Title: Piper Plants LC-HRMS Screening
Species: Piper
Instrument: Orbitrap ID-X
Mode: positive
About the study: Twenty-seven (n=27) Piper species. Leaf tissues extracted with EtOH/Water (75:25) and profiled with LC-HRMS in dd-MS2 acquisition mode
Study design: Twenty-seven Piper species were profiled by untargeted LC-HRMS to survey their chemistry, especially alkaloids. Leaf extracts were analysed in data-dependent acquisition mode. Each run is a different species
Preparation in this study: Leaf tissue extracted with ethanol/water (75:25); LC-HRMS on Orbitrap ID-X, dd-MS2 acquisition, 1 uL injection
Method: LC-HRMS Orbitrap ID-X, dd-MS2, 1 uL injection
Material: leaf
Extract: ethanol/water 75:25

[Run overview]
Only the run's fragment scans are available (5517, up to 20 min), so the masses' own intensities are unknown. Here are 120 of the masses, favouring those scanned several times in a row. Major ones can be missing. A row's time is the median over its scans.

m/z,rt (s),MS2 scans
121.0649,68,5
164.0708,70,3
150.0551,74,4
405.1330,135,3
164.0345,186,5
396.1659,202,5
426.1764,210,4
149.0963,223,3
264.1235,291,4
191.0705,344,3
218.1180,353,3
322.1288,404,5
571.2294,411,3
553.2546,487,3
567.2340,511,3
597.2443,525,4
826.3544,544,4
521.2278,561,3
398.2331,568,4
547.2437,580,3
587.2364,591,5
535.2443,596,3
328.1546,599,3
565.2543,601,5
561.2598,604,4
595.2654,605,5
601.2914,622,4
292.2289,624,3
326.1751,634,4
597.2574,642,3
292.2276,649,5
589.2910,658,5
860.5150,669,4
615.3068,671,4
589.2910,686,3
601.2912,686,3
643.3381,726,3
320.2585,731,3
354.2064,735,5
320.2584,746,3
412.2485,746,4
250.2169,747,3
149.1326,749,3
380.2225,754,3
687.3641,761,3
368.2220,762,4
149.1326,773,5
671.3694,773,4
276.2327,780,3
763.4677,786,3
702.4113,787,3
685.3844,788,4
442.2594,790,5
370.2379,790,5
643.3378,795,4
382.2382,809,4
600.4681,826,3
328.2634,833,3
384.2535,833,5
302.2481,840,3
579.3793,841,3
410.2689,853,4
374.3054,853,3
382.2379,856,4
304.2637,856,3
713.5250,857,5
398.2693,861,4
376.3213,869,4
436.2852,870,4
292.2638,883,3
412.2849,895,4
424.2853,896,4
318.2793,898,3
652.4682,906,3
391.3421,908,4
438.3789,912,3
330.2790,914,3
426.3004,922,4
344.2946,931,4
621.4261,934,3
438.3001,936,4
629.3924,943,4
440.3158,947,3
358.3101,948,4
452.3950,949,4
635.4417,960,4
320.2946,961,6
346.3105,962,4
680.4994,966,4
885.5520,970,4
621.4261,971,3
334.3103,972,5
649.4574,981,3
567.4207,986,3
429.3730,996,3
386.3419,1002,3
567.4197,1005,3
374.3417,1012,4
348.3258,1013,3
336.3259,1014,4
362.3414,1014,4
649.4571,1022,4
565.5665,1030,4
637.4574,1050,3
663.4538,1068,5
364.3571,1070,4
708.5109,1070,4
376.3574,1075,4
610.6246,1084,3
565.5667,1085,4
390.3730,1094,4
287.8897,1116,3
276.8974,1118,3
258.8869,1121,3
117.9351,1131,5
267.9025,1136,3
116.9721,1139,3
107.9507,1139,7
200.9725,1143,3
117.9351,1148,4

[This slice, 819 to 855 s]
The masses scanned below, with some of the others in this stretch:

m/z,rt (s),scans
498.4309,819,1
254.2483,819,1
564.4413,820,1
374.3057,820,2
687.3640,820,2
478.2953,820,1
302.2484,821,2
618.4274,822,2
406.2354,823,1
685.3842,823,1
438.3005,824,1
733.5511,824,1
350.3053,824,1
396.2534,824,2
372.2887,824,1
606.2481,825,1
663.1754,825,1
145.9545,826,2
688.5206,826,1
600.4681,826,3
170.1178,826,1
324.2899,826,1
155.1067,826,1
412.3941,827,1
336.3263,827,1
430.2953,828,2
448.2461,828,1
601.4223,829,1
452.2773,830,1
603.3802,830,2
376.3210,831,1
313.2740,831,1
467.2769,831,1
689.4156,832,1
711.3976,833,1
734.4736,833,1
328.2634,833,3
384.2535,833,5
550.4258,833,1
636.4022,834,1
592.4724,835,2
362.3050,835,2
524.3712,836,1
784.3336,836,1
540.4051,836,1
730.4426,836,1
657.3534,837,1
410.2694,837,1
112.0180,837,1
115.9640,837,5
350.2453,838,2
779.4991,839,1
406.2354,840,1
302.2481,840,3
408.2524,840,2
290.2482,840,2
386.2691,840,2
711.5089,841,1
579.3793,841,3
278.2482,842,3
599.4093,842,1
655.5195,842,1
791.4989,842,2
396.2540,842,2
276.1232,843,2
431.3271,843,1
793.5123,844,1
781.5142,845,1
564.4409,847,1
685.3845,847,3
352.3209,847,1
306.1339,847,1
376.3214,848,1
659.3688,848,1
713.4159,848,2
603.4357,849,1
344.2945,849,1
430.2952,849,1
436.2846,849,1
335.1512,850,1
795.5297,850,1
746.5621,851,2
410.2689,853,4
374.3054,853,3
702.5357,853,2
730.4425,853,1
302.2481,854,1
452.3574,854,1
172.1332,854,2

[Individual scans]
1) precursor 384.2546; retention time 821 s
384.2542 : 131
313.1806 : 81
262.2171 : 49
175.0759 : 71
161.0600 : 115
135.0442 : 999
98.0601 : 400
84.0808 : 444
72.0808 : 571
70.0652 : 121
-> Ion C24H34NO3+, likely [M+H]+ of C24H33NO3; structure open. Confidence 0.99. Class: Benzodioxoles.
Candidates for C24H33NO3 [M+H]+, with the chance of each: 16% O=C(C=CCCCCCCCCC=Cc1ccc2c(c1)OCO2)N1CCCC1 (in silico); 84% none of these
Fragment ions: 70.0652 = C4H8N+; 72.0808 = C4H10N+; 84.0808 = C5H10N+; 98.0601 = C5H8NO+; 135.0442 = C8H7O2+; 161.0600 = C10H9O2+; 175.0759 = C11H11O2+; 262.2171 = C17H28NO+; 313.1806 = C20H25O3+; 384.2542 = C24H34NO3+ precursor

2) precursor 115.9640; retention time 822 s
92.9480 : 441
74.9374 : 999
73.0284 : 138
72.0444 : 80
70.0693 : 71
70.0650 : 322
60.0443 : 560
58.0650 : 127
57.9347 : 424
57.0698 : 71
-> Likely nickel adduct ion: NiC2H4NO+. Confidence 0.86.

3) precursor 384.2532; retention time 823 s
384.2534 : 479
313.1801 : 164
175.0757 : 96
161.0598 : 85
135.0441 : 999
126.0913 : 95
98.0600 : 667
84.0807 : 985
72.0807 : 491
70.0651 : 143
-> Composition C24H34NO3+; not identified further. Confidence 1.00. Class: Benzodioxoles.
Fragment ions: 70.0651 = C4H8N+; 72.0807 = C4H10N+; 84.0807 = C5H10N+; 98.0600 = C5H8NO+; 126.0913 = C7H12NO+; 135.0441 = C8H7O2+; 161.0598 = C10H9O2+; 175.0757 = C11H11O2+; 313.1801 = C20H25O3+; 384.2534 = C24H34NO3+ precursor

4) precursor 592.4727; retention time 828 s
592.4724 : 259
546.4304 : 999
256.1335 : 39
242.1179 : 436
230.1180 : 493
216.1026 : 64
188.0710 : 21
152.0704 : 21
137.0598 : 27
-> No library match. Formula candidates: C39H62NO3+ 0.90. Top candidate: [M+H]+ of C39H61NO3. If C39H62NO3+: assigned product ions: 546.4304 C37H56NO2+, 242.1179 C15H16NO2+, 230.1180 C14H16NO2+, 216.1026 C13H14NO2+. Neutral losses: C2H6O to 546.4304.

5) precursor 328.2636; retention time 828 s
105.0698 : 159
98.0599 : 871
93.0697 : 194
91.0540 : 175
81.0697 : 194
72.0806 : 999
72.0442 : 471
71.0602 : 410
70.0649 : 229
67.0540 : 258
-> Tentatively the lipid FA 18:5 amide of pyrrolidine (C22H33NO, [M+H]+). Confidence 0.68.
Fragment ions: 67.0540 = C5H7+; 70.0649 = C4H8N+; 72.0442 = C3H6NO+; 72.0806 = C4H10N+; 81.0697 = C6H9+; 91.0540 = C7H7+; 93.0697 = C7H9+; 98.0599 = C5H8NO+; 105.0698 = C8H9+

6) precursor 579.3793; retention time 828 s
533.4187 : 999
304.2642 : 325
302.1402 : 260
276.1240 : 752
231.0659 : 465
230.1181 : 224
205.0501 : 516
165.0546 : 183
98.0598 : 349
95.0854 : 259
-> Best ion formula, uncertain: C35H51N2O5+. Confidence 0.51.
Fragment ions: 95.0854 = C7H11+; 98.0598 = C5H8NO+; 165.0546 = C9H9O3+; 205.0501 = C11H9O4+; 230.1181 = C14H16NO2+; 231.0659 = C13H11O4+; 302.1402 = C20H18N2O+•; 304.2642 = C20H34NO+

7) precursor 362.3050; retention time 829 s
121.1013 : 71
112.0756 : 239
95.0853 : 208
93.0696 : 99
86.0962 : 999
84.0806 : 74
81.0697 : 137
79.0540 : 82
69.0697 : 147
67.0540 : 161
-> Composition C23H40NO2+; not identified further. Confidence 0.94.
Fragment ions: 67.0540 = C5H7+; 69.0697 = C5H9+; 79.0540 = C6H7+; 81.0697 = C6H9+; 84.0806 = C5H10N+; 86.0962 = C5H12N+; 93.0696 = C7H9+; 95.0853 = C7H11+; 112.0756 = C6H10NO+; 121.1013 = C9H13+

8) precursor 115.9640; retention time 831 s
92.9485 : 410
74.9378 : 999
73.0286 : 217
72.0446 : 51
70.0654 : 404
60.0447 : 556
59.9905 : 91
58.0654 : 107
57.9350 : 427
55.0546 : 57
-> Likely nickel adduct ion: NiC2H4NO+. Confidence 0.86.

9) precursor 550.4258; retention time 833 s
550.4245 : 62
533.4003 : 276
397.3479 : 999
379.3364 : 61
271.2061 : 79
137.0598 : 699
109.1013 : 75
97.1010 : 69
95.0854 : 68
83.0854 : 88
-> Best ion formula, uncertain: C36H56NO3+.

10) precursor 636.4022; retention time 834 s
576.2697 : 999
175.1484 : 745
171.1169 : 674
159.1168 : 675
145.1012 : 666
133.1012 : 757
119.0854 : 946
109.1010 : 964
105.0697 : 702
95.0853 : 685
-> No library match. Formula: undetermined. Small ions: 171.1169 C13H15+, 159.1168 C12H15+, 145.1012 C11H13+, 133.1012 C10H13+, 119.0854 C9H11+, 109.1010 C8H13+, 105.0697 C8H9+, 95.0853 C7H11+.

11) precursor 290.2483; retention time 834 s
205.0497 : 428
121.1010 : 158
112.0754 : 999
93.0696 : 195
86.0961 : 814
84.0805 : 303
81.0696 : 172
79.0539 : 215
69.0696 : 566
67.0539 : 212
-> Tentatively the lipid FA 14:3 amide of piperidine (C19H31NO, [M+H]+). Confidence 0.59.
Fragment ions: 67.0539 = C5H7+; 69.0696 = C5H9+; 79.0539 = C6H7+; 81.0696 = C6H9+; 84.0805 = C5H10N+; 86.0961 = C5H12N+; 93.0696 = C7H9+; 112.0754 = C6H10NO+; 121.1010 = C9H13+

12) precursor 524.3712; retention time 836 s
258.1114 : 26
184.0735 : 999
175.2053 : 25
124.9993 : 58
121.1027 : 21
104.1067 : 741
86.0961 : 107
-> Level 3: LPC 18:0 | C26H54NO7P | [M+H]+.
Fragment ions: 86.0961 = C5H12N+; 104.1067 = C5H14NO+; 124.9993 = C2H6O4P+; 184.0735 = C5H15NO4P+

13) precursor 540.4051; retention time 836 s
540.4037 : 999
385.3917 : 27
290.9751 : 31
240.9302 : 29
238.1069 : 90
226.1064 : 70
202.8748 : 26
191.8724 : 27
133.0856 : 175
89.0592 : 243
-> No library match. Formula: undetermined. Small ions: 133.0856 C6H13O3+, 89.0592 C4H9O2+.

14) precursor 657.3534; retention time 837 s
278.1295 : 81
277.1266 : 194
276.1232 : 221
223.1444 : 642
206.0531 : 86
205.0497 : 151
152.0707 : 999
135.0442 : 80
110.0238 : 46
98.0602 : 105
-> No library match. Formula: undetermined. Small ions: 152.0707 C8H10NO2+, 98.0602 C5H8NO+.

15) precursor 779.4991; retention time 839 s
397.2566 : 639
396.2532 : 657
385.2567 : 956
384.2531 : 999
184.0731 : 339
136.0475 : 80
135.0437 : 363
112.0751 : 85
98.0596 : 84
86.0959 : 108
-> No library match. Formula: undetermined. Small ions: 86.0959 C5H12N+.

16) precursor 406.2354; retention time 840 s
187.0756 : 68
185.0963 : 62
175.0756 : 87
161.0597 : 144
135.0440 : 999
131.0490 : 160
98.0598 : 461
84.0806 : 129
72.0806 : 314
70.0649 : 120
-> Ion C24H33NNaO3+, likely [M+Na]+ of C24H33NO3; structure open. Confidence 0.91. Class: Benzodioxoles. Another ion of the same compound would help confirm this.
Fragment ions: 70.0649 = C4H8N+; 72.0806 = C4H10N+; 84.0806 = C5H10N+; 98.0598 = C5H8NO+; 131.0490 = C9H7O+; 135.0440 = C8H7O2+; 161.0597 = C10H9O2+; 175.0756 = C11H11O2+; 185.0963 = C13H13O+; 187.0756 = C12H11O2+

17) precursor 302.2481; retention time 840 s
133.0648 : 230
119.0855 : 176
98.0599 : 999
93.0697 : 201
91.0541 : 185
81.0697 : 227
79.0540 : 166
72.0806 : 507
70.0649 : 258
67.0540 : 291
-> Composition C20H32NO+; not identified further. Confidence 1.00. Class: Pyrrolidines.
Fragment ions: 67.0540 = C5H7+; 70.0649 = C4H8N+; 72.0806 = C4H10N+; 79.0540 = C6H7+; 81.0697 = C6H9+; 91.0541 = C7H7+; 93.0697 = C7H9+; 98.0599 = C5H8NO+; 119.0855 = C9H11+; 133.0648 = C9H9O+

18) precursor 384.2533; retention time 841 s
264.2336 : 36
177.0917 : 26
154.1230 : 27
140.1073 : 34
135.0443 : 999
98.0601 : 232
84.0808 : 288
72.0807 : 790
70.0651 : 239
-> Ion C24H34NO3+, likely [M+H]+ of C24H33NO3; structure open. Confidence 0.97. Class: Benzodioxoles.
Candidates for C24H33NO3 [M+H]+, with the chance of each: 16% O=C(C=CCCCCCCCCC=Cc1ccc2c(c1)OCO2)N1CCCC1 (in silico); 84% none of these
Fragment ions: 70.0651 = C4H8N+; 72.0807 = C4H10N+; 84.0808 = C5H10N+; 98.0601 = C5H8NO+; 135.0443 = C8H7O2+

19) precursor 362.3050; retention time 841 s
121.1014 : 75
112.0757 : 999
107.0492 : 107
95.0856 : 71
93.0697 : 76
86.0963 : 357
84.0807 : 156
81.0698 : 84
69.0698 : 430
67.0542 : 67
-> Composition C23H40NO2+; not identified further. Confidence 0.94.
Fragment ions: 67.0542 = C5H7+; 69.0698 = C5H9+; 81.0698 = C6H9+; 84.0807 = C5H10N+; 86.0963 = C5H12N+; 93.0697 = C7H9+; 95.0856 = C7H11+; 107.0492 = C7H7O+; 112.0757 = C6H10NO+; 121.1014 = C9H13+

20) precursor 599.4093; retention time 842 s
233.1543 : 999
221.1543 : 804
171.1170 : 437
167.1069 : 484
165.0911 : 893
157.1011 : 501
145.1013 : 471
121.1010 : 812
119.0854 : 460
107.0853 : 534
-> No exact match. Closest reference: Antheraxanthin, CC(C=CC=C(C)C=CC1=C(C)CC(O)CC1(C)C)=CC=CC=C(C)C=CC=C(C)C=CC12OC1(C)CC(O)CC2(C)C ([M+H]+ 585.4302), shifted by +13.9793 (+O -H2). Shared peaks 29, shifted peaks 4. Likely C40H54O4, observed as [M+H]+. Treat the relationship as a lead only.
Fragment ions: 107.0853 = C8H11+; 119.0854 = C9H11+; 121.1010 = C9H13+; 145.1013 = C11H13+; 157.1011 = C12H13+; 165.0911 = C10H13O2+; 171.1170 = C13H15+; 221.1543 = C14H21O2+

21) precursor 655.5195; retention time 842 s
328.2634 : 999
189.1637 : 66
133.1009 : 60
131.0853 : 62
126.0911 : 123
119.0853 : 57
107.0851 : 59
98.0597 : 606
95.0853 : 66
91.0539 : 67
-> Best ion formula, uncertain: C44H67N2O2+. Confidence 0.58.
Fragment ions: 91.0539 = C7H7+; 95.0853 = C7H11+; 98.0597 = C5H8NO+; 107.0851 = C8H11+; 119.0853 = C9H11+; 126.0911 = C7H12NO+; 131.0853 = C10H11+; 133.1009 = C10H13+; 189.1637 = C14H21+; 328.2634 = C22H34NO+

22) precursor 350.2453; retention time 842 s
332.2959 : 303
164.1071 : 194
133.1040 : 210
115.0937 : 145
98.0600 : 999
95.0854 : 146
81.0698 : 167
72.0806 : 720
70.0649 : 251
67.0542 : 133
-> This mass peaks at the same time as that of scan 5, and together they fit one molecule, C22H33NO, as [M+H]+ there and [M+Na]+ here. Tentatively the lipid FA 18:5 amide of pyrrolidine (C22H33NO, [M+Na]+). Another ion of the same compound would help confirm this. Confidence 0.57.
Fragment ions: 67.0542 = C5H7+; 70.0649 = C4H8N+; 72.0806 = C4H10N+; 81.0698 = C6H9+; 95.0854 = C7H11+; 98.0600 = C5H8NO+; 164.1071 = C10H14NO+

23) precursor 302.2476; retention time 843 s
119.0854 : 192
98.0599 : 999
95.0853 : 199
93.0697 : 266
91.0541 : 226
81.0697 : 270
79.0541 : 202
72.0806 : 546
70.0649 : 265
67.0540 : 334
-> Tentatively the lipid FA 16:4 amide of pyrrolidine (C20H31NO, [M+H]+). Confidence 0.62.
Fragment ions: 67.0540 = C5H7+; 70.0649 = C4H8N+; 72.0806 = C4H10N+; 79.0541 = C6H7+; 81.0697 = C6H9+; 91.0541 = C7H7+; 93.0697 = C7H9+; 95.0853 = C7H11+; 98.0599 = C5H8NO+; 119.0854 = C9H11+

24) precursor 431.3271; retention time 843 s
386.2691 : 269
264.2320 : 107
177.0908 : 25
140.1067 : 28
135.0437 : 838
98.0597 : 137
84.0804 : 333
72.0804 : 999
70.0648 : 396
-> Ion C26H43N2O3+, likely [M+H]+ of C26H42N2O3; structure open. Confidence 0.94. Class: Benzodioxoles.
Fragment ions: 70.0648 = C4H8N+; 72.0804 = C4H10N+; 84.0804 = C5H10N+; 98.0597 = C5H8NO+; 135.0437 = C8H7O2+; 264.2320 = C17H30NO+; 386.2691 = C24H36NO3+

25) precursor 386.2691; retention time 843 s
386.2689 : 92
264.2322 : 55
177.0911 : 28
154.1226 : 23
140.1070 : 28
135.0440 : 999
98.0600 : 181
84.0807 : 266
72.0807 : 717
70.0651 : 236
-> Composition C24H36NO3+; not identified further. Confidence 1.00. Class: Benzodioxoles.
Fragment ions: 70.0651 = C4H8N+; 72.0807 = C4H10N+; 84.0807 = C5H10N+; 98.0600 = C5H8NO+; 135.0440 = C8H7O2+; 264.2322 = C17H30NO+; 386.2689 = C24H36NO3+ precursor

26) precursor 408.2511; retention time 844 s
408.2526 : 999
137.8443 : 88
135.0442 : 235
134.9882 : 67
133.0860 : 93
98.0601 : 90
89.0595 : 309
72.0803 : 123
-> Ion C24H35NNaO3+, likely [M+Na]+ of C24H35NO3; structure open. Confidence 0.93. Class: Benzodioxoles. Another ion of the same compound would help confirm this.
Fragment ions: 72.0803 = C4H10N+; 98.0601 = C5H8NO+; 135.0442 = C8H7O2+; 408.2526 = C24H35NNaO3+ precursor

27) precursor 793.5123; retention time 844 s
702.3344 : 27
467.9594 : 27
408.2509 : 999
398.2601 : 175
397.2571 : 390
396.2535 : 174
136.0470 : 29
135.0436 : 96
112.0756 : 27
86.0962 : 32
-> Ion C48H70N2NaO6+, likely [2M+Na]+ of C24H35NO3; structure open. Confidence 0.93. Class: Benzodioxoles. Another ion of the same compound would help confirm this.
Fragment ions: 135.0436 = C8H7O2+; 396.2535 = C25H34NO3+; 408.2509 = C24H35NNaO3+

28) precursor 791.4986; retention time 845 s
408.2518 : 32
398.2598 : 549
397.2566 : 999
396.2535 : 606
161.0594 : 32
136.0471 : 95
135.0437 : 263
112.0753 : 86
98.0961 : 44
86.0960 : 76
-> Best ion formula, uncertain: C50H67N2O6+. Another ion of the same compound would help confirm this. Confidence 0.54.
Fragment ions: 86.0960 = C5H12N+; 98.0961 = C6H12N+; 112.0753 = C6H10NO+; 135.0437 = C8H7O2+; 396.2535 = C25H34NO3+; 397.2566 = C22H37O6+; 398.2598 = C29H34O+•

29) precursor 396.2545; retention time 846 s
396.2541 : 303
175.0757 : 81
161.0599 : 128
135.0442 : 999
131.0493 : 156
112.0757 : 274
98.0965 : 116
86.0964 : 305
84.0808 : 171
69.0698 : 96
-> Piperchabamide c, C25H33NO3, [M+H]+, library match (level 2). SMILES O=C(C=CC=CCCCCCCC=Cc1ccc2c(c1)OCO2)N1CCCCC1 The spectrum does not place double bonds or branches. Class: Organoheterocyclic compounds / Benzodioxoles.
Fragment ions: 69.0698 = C5H9+; 84.0808 = C5H10N+; 86.0964 = C5H12N+; 98.0965 = C6H12N+; 112.0757 = C6H10NO+; 131.0493 = C9H7O+; 135.0442 = C8H7O2+; 161.0599 = C10H9O2+; 175.0757 = C11H11O2+; 396.2541 = C25H34NO3+ precursor

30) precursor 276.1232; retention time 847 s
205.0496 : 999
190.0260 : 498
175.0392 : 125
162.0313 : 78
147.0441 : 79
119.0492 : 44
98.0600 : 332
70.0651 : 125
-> Composition C15H18NO4+; not identified further. Confidence 1.00.
Fragment ions: 70.0651 = C4H8N+; 98.0600 = C5H8NO+; 119.0492 = C8H7O+; 147.0441 = C9H7O2+; 175.0392 = C10H7O3+; 190.0260 = C10H6O4+•; 205.0496 = C11H9O4+

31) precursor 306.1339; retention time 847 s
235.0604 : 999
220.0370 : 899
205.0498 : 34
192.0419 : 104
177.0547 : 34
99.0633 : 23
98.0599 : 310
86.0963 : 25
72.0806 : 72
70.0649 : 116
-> Composition C16H20NO5+; not identified further. Confidence 1.00.
Fragment ions: 70.0649 = C4H8N+; 72.0806 = C4H10N+; 98.0599 = C5H8NO+; 192.0419 = C10H8O4+•; 220.0370 = C11H8O5+•; 235.0604 = C12H11O5+

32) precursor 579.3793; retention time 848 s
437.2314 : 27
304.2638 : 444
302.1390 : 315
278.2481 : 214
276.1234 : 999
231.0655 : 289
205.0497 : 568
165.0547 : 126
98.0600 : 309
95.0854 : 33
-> Best ion formula, uncertain: C35H51N2O5+. Confidence 0.51.
Fragment ions: 98.0600 = C5H8NO+; 165.0547 = C9H9O3+; 205.0497 = C11H9O4+; 231.0655 = C13H11O4+; 276.1234 = C15H18NO4+; 278.2481 = C18H32NO+; 302.1390 = C17H20NO4+; 304.2638 = C20H34NO+

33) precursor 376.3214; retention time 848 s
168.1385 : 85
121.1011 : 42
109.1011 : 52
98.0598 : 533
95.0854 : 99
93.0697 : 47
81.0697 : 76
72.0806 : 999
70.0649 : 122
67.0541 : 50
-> Composition C24H42NO2+; not identified further. Confidence 0.99.
Fragment ions: 67.0541 = C5H7+; 70.0649 = C4H8N+; 72.0806 = C4H10N+; 81.0697 = C6H9+; 93.0697 = C7H9+; 95.0854 = C7H11+; 98.0598 = C5H8NO+; 109.1011 = C8H13+; 121.1011 = C9H13+; 168.1385 = C10H18NO+

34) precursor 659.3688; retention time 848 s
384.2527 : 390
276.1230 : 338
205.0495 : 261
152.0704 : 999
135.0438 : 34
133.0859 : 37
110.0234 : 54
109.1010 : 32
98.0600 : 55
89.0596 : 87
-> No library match. Formula candidates: C39H51N2O7+ 0.11. Small ions: 152.0704 C8H10NO2+, 110.0234 C5H4NO2+, 98.0600 C5H8NO+, 89.0596 C4H9O2+.

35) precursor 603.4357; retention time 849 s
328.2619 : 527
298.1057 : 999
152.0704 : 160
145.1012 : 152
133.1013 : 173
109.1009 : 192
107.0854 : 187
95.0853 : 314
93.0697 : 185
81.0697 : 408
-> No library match. Formula: undetermined. Small ions: 152.0704 C8H10NO2+, 145.1012 C11H13+, 133.1013 C10H13+, 109.1009 C8H13+, 107.0854 C8H11+, 95.0853 C7H11+, 93.0697 C7H9+, 81.0697 C6H9+.

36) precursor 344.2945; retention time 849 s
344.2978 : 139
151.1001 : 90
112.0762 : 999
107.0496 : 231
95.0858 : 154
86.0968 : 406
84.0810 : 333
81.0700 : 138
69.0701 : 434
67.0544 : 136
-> Probably FA 18:4 amide of piperidine, C23H37NO, as [M+H]+. Confidence 0.84.
Fragment ions: 67.0544 = C5H7+; 69.0701 = C5H9+; 81.0700 = C6H9+; 84.0810 = C5H10N+; 86.0968 = C5H12N+; 95.0858 = C7H11+; 107.0496 = C7H7O+; 112.0762 = C6H10NO+; 344.2978 = C23H38NO+ precursor

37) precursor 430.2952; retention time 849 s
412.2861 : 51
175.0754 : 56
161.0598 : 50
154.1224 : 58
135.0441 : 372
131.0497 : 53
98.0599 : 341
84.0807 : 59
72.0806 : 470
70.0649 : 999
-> Composition C26H40NO4+; not identified further. Confidence 1.00. Class: Benzodioxoles.
Fragment ions: 70.0649 = C4H8N+; 72.0806 = C4H10N+; 84.0807 = C5H10N+; 98.0599 = C5H8NO+; 131.0497 = C9H7O+; 135.0441 = C8H7O2+; 154.1224 = C9H16NO+; 161.0598 = C10H9O2+; 175.0754 = C11H11O2+

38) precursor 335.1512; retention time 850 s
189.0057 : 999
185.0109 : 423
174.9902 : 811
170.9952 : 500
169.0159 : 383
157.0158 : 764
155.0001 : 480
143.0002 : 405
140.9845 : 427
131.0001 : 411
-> Likely nickel adduct ion: NiC16H27N3O+. Confidence 0.84.

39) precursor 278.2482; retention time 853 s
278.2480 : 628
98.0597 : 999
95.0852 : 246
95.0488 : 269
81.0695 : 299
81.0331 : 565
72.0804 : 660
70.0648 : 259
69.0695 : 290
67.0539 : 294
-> Composition C18H32NO+; not identified further. Confidence 1.00. Class: Pyrrolidines.
Fragment ions: 67.0539 = C5H7+; 69.0695 = C5H9+; 70.0648 = C4H8N+; 72.0804 = C4H10N+; 81.0331 = C5H5O+; 81.0695 = C6H9+; 95.0488 = C6H7O+; 95.0852 = C7H11+; 98.0597 = C5H8NO+; 278.2480 = C18H32NO+ precursor

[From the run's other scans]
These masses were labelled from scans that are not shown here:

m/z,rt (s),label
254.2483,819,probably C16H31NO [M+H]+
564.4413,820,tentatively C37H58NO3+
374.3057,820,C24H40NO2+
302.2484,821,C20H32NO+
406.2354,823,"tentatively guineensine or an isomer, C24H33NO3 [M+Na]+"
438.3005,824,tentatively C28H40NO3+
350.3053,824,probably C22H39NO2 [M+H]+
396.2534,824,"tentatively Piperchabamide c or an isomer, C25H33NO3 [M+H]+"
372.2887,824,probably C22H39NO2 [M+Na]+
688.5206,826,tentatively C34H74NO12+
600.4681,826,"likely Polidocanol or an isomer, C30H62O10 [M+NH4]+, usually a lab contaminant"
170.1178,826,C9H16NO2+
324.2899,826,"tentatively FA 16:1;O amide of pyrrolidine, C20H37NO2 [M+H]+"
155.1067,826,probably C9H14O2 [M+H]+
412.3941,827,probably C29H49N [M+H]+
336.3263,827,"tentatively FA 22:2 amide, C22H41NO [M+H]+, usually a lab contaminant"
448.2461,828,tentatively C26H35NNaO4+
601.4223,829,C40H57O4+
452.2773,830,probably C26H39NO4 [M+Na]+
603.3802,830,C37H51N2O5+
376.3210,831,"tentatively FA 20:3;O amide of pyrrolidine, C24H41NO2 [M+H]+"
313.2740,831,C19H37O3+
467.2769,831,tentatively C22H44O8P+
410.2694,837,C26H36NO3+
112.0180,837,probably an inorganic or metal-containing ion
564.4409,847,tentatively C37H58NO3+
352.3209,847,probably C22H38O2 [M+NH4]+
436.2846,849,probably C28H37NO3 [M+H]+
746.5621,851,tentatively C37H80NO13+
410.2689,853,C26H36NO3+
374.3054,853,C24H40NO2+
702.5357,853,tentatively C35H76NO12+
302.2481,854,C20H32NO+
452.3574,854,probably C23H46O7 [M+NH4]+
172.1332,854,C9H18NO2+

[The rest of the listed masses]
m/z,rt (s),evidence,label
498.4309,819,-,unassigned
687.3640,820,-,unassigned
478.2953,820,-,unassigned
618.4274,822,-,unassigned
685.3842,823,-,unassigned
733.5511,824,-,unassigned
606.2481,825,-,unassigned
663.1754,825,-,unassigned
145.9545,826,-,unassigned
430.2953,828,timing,probably [M+H]+ of the molecule that gives 452.2773 (C26H39NO4)
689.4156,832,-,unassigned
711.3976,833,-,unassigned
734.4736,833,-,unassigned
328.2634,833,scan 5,"tentatively FA 18:5 amide of pyrrolidine, C22H33NO [M+H]+"
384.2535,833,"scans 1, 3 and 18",probably C24H33NO3 [M+H]+
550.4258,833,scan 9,tentatively C36H56NO3+
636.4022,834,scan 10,unassigned
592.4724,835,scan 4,unassigned
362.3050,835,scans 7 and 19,C23H40NO2+
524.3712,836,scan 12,"LPC 18:0, C26H54NO7P [M+H]+"
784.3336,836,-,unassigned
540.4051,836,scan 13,unassigned
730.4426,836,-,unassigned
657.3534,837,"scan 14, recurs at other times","unassigned (perhaps background, or a peak's tail)"
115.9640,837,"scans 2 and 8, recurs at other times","probably a nickel adduct ion (perhaps background, or a peak's tail)"
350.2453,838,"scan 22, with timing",probably [M+Na]+ of the molecule that gives 328.2634 (tentatively FA 18:5 amide of pyrrolidine)
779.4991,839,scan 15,unassigned
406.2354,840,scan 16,probably C24H33NO3 [M+Na]+
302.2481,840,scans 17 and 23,"tentatively FA 16:4 amide of pyrrolidine, C20H31NO [M+H]+"
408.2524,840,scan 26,probably C24H35NO3 [M+Na]+
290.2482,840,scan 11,"tentatively FA 14:3 amide of piperidine, C19H31NO [M+H]+"
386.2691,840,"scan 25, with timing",probably [M+H]+ of the molecule that gives 408.2524 (C24H35NO3)
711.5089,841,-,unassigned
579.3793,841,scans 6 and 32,tentatively C35H51N2O5+
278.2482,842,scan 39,C18H32NO+
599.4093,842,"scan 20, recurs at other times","probably C40H54O4 [M+H]+ (perhaps background, or a peak's tail)"
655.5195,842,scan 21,tentatively C44H67N2O2+
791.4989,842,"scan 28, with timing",probably [2M+H]+ of the molecule that gives 396.2540 (putatively Piperchabamide c or an isomer)
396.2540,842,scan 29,"putatively Piperchabamide c or an isomer, C25H33NO3 [M+H]+"
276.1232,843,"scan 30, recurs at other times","C15H18NO4+ (perhaps background, or a peak's tail)"
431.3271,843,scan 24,probably C26H42N2O3 [M+H]+
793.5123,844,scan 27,probably C24H35NO3 [2M+Na]+
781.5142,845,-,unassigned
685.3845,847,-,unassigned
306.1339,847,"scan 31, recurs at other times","C16H20NO5+ (perhaps background, or a peak's tail)"
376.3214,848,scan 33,C24H42NO2+
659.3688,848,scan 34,unassigned
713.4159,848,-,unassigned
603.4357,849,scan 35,unassigned
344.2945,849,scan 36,"likely FA 18:4 amide of piperidine, C23H37NO [M+H]+"
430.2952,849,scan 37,C26H40NO4+
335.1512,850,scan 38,probably a nickel adduct ion
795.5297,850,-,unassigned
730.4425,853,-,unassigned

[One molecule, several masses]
- At 830 s, 2 masses probably come from one molecule, C26H39NO4: 452.2773 [M+Na]+ and 430.2953 [M+H]+.
- At 833 s, 2 masses probably come from one molecule, tentatively FA 18:5 amide of pyrrolidine (C22H33NO): 328.2634 [M+H]+ and 350.2453 [M+Na]+.
- At 840 s, 2 masses probably come from one molecule, C24H35NO3: 408.2524 [M+Na]+ and 386.2691 [M+H]+.
- At 842 s, 2 masses probably come from one molecule, putatively Piperchabamide c or an isomer (C25H33NO3): 396.2540 [M+H]+ and 791.4989 [2M+H]+.